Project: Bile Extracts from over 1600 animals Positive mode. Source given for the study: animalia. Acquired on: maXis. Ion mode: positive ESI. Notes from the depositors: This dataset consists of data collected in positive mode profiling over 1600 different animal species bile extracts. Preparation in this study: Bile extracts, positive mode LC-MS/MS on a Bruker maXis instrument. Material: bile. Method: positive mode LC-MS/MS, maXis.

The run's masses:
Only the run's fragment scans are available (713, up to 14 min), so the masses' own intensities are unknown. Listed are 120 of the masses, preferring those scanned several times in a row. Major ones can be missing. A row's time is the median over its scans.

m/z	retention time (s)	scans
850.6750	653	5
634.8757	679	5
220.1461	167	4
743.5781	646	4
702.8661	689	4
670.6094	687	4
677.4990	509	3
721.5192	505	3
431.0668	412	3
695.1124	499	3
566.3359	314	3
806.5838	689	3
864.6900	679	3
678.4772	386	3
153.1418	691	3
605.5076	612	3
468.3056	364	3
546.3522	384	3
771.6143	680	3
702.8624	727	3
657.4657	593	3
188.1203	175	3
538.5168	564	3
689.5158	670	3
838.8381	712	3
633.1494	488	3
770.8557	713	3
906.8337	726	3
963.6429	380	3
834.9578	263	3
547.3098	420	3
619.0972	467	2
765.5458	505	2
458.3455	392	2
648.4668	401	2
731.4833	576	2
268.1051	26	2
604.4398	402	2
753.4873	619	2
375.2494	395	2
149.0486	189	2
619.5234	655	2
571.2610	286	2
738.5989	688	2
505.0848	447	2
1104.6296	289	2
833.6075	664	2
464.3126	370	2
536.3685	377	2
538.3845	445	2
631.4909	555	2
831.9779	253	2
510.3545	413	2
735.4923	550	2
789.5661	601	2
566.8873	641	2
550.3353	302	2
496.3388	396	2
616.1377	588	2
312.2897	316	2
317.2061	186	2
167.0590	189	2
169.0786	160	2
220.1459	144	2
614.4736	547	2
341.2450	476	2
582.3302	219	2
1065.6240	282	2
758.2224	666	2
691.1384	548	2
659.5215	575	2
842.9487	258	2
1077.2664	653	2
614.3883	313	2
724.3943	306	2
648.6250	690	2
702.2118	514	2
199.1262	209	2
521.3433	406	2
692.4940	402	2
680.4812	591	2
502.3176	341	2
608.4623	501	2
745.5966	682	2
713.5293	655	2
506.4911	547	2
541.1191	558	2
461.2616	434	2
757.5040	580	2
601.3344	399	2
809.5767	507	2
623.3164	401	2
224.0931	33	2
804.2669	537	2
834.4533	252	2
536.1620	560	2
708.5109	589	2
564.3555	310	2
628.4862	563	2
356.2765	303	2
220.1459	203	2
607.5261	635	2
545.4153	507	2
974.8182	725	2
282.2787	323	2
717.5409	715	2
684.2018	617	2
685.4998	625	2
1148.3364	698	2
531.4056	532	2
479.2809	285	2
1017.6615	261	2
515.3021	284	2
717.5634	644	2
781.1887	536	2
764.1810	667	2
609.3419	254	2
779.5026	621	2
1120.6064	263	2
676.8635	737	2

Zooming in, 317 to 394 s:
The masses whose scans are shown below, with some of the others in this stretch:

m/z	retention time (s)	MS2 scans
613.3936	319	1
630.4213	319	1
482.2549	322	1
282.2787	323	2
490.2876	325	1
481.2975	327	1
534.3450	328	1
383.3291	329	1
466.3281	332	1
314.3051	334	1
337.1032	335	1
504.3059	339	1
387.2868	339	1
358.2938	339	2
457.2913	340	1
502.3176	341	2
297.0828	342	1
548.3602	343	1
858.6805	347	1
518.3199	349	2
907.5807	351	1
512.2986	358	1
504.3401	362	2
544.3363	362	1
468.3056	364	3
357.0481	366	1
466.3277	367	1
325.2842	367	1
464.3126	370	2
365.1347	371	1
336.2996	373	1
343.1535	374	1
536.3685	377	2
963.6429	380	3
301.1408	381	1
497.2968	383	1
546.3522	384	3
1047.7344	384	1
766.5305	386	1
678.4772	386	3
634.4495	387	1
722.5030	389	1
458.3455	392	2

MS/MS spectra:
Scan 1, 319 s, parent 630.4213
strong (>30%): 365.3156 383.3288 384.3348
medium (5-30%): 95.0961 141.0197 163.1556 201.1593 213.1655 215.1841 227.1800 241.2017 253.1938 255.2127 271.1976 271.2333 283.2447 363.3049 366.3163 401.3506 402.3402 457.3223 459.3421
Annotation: The ion is C33H60NO10+. Another ion of the same compound would help confirm this.

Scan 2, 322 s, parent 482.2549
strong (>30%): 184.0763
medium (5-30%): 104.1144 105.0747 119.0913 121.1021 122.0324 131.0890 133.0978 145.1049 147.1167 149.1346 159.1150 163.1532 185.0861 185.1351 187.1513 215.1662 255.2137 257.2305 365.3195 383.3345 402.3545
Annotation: Low-mass fragments fit 163.1532 C6H19N4O+, 121.1021 C9H13+. Formula: undetermined. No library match.

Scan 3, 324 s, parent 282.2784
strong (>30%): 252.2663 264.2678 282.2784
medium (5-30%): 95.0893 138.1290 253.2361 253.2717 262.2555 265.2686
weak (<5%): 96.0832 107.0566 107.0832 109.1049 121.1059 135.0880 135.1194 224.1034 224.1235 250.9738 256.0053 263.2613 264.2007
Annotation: The ion is C18H36NO+. A better scan would help confirm this.
Assigned peaks: m/z 138.1290 C9H16N+; m/z 252.2663 C17H34N+; m/z 264.2678 C18H34N+; m/z 282.2784 precursor

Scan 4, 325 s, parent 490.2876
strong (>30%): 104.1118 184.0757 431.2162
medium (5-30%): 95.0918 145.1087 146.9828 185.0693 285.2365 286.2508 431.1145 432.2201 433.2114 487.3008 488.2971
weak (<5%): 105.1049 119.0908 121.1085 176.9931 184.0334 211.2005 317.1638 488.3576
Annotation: A weak lead: LPC 14:0, C22H46NO7P, [M+Na]+.
Assigned peaks: m/z 184.0757 C12H10NO+; m/z 431.2162 C19H37NaO7P+

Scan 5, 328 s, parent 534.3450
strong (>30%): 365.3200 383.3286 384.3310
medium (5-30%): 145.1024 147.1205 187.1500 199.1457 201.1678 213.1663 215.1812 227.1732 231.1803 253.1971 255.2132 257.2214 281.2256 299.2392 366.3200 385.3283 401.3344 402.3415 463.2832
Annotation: Best ion formula, uncertain: C27H52NO7S+.
Assigned peaks: m/z 147.1205 C8H19S+; m/z 199.1457 C15H19+; m/z 201.1678 C12H25S+; m/z 213.1663 C13H25S+; m/z 281.2256 C21H29+; m/z 299.2392 C18H35OS+; m/z 365.3200 C24H45S+; m/z 366.3200 C23H44NS+; m/z 385.3283 C23H45O4+; m/z 402.3415 C23H48NO2S+; m/z 463.2832 C27H43O4S+

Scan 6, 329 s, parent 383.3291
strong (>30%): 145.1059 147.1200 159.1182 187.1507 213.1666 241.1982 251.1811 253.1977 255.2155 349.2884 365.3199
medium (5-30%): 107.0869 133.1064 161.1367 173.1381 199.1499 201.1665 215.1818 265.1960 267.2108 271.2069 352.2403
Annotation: Mass differences fit H2O to 365.3199. Low-mass fragments fit 107.0869 C8H11+. Formula: undetermined. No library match.

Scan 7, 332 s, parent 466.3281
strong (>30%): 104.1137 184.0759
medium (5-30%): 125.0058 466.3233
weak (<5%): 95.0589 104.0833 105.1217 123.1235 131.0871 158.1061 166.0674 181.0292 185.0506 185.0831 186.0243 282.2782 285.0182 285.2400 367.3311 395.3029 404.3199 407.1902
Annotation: Best ion formula, uncertain: C23H49NO6P+. A better scan would help confirm this.

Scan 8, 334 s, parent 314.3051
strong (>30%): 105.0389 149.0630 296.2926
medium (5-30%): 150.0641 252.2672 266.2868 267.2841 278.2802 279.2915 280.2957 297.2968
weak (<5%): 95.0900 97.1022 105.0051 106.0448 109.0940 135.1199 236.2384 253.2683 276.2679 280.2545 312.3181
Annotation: Best ion formula, uncertain: C19H40NO2+. Much of the strong signal is not assigned to this ion.

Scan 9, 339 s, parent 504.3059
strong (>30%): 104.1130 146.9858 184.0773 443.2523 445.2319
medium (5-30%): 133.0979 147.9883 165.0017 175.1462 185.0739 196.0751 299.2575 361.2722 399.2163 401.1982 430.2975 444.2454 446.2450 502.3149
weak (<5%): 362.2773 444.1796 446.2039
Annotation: A weak lead: LPC 15:0, C23H48NO7P, [M+Na]+.
Assigned peaks: m/z 184.0773 C12H10NO+; m/z 299.2575 C18H35O3+; m/z 443.2523 C21H41NaO6P+; m/z 444.2454 C20H40NNaO6P+; m/z 445.2319 C20H39NaO7P+

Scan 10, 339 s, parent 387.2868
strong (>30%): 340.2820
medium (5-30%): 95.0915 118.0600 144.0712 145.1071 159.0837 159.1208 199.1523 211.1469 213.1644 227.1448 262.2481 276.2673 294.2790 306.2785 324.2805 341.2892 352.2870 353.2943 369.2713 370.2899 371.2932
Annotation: The ion is C25H39O3+. A better scan would help confirm this. Much of the strong signal is not assigned to this ion.

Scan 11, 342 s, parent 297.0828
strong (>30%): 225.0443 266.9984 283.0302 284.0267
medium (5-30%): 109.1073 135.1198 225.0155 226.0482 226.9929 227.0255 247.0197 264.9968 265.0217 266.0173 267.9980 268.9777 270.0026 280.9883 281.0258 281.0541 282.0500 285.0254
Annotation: Likely siloxane background ion. A better scan would help confirm this.

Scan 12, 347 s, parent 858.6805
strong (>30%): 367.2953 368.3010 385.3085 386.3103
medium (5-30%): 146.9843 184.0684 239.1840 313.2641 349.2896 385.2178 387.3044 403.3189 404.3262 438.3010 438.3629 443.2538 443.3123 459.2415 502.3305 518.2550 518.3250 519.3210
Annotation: Best ion formula, uncertain: C52H92NO8+. Another ion of the same compound would help confirm this.
Assigned peaks: m/z 349.2896 C26H37+; m/z 367.2953 C26H39O+; m/z 385.3085 C26H41O2+; m/z 387.3044 C29H39+; m/z 403.3189 C26H43O3+; m/z 443.2538 C30H35O3+; m/z 443.3123 C28H43O4+; m/z 459.2415 C26H35O7+

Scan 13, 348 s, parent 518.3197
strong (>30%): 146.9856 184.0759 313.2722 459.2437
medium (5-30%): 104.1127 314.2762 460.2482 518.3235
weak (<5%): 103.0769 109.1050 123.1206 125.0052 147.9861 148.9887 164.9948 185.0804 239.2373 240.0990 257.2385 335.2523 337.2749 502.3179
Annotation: A weak lead: LPC 16:0, C24H50NO7P, [M+Na]+.
Assigned peaks: m/z 146.9856 C4H4O4P+; m/z 184.0759 C12H10NO+; m/z 313.2722 C19H37O3+; m/z 459.2437 C21H41NaO7P+; m/z 518.3235 precursor

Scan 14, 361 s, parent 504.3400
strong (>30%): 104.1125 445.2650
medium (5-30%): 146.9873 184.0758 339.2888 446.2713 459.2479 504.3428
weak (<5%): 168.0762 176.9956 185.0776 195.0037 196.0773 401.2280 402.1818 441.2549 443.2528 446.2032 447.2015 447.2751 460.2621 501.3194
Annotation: A weak lead: LPC O-16:0, C24H52NO6P, [M+Na]+. A better scan would help confirm this.
Assigned peaks: m/z 445.2650 C21H43NaO6P+; m/z 504.3428 precursor

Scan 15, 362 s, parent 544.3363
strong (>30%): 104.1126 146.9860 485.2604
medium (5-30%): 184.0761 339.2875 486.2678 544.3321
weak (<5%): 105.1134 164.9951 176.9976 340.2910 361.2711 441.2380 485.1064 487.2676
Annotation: Likely formula C26H52NO7P ([M+Na]+, ion C26H52NNaO7P+). Class: Glycerophospholipids.
Assigned peaks: m/z 184.0761 C12H10NO+; m/z 485.2604 C23H43NaO7P+; m/z 544.3321 precursor

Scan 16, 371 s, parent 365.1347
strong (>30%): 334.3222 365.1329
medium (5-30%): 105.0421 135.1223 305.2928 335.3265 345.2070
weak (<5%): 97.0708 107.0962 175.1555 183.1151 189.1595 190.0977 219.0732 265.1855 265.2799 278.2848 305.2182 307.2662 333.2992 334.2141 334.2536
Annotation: Best ion formula, uncertain: C20H22NaO5+. A better scan would help confirm this.

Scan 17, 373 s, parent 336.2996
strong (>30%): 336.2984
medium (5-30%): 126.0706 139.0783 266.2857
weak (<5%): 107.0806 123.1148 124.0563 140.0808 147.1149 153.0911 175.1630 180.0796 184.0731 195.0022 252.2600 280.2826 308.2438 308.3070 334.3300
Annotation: Best ion formula, uncertain: C20H38N3O+. A better scan would help confirm this.

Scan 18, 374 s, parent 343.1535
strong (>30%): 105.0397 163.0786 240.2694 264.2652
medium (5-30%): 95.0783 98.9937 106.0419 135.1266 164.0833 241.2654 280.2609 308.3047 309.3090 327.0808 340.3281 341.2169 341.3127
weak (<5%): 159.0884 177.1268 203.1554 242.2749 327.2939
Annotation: The ion is C20H23O5+. A better scan would help confirm this. Much of the strong signal is not assigned to this ion.

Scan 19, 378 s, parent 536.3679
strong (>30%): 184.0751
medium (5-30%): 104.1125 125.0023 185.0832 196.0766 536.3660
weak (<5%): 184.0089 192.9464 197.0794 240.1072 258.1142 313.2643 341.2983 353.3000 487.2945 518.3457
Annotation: A weak lead: LPC 19:1, C27H54NO7P, [M+H]+.
Assigned peaks: m/z 196.0766 C13H10NO+; m/z 536.3660 precursor

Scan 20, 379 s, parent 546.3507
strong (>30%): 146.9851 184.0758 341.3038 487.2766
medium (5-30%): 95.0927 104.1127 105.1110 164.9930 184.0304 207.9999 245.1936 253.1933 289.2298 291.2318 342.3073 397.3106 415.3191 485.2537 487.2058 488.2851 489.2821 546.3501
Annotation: Likely the lipid LPC 18:0 (C26H54NO7P, [M+Na]+).
Assigned peaks: m/z 146.9851 C4H4O4P+; m/z 184.0758 C12H10NO+; m/z 341.3038 C21H41O3+; m/z 487.2766 C23H45NaO7P+; m/z 546.3501 precursor

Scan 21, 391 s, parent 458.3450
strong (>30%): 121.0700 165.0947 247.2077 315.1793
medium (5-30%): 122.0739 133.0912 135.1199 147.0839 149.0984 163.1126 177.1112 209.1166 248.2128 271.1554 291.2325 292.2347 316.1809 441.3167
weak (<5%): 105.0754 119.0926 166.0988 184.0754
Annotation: Likely formula C25H44O6 ([M+NH4]+, ion C25H48NO6+).

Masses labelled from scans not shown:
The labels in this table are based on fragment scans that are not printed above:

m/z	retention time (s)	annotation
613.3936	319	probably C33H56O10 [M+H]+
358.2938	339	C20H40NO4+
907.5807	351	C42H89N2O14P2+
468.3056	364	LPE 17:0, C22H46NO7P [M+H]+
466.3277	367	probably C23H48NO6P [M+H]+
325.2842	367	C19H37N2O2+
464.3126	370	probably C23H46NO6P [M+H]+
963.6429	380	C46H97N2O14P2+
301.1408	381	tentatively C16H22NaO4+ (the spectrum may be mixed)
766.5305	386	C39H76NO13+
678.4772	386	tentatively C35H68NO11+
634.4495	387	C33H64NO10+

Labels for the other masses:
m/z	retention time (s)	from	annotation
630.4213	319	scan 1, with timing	probably [M+NH4]+ of the molecule that gives 613.3936 (C33H56O10)
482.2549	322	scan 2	not assigned
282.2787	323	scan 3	probably C18H36NO+
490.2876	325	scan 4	tentatively LPC 14:0, C22H46NO7P [M+Na]+
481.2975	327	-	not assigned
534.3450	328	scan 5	tentatively C27H52NO7S+
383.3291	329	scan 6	not assigned
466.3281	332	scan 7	tentatively C23H49NO6P+
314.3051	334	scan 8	tentatively C19H40NO2+ (the spectrum may be mixed)
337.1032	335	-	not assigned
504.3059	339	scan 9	tentatively LPC 15:0, C23H48NO7P [M+Na]+
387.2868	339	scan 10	probably C25H39O3+ (the spectrum may be mixed)
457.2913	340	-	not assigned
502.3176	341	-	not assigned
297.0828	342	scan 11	probably a siloxane background ion
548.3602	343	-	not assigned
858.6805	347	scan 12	tentatively C52H92NO8+
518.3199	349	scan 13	tentatively LPC 16:0, C24H50NO7P [M+Na]+
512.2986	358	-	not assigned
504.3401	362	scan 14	tentatively LPC O-16:0, C24H52NO6P [M+Na]+
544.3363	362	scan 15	probably C26H52NO7P [M+Na]+
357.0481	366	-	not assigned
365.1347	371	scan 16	tentatively C20H22NaO5+
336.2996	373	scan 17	tentatively C20H38N3O+
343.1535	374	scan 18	probably C20H23O5+ (the spectrum may be mixed)
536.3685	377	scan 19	tentatively LPC 19:1, C27H54NO7P [M+H]+
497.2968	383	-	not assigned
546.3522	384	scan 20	likely LPC 18:0, C26H54NO7P [M+Na]+
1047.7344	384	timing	probably [2M+H]+ of the molecule that gives 546.3522 (likely LPC 18:0)
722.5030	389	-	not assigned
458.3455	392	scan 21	probably C25H44O6 [M+NH4]+

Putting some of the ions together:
- At 319 s, 2 masses probably come from one molecule, C33H56O10: 613.3936 [M+H]+ and 630.4213 [M+NH4]+.
- At 384 s, 2 masses probably come from one molecule, likely LPC 18:0 (C26H54NO7P): 546.3522 [M+Na]+ and 1047.7344 [2M+H]+.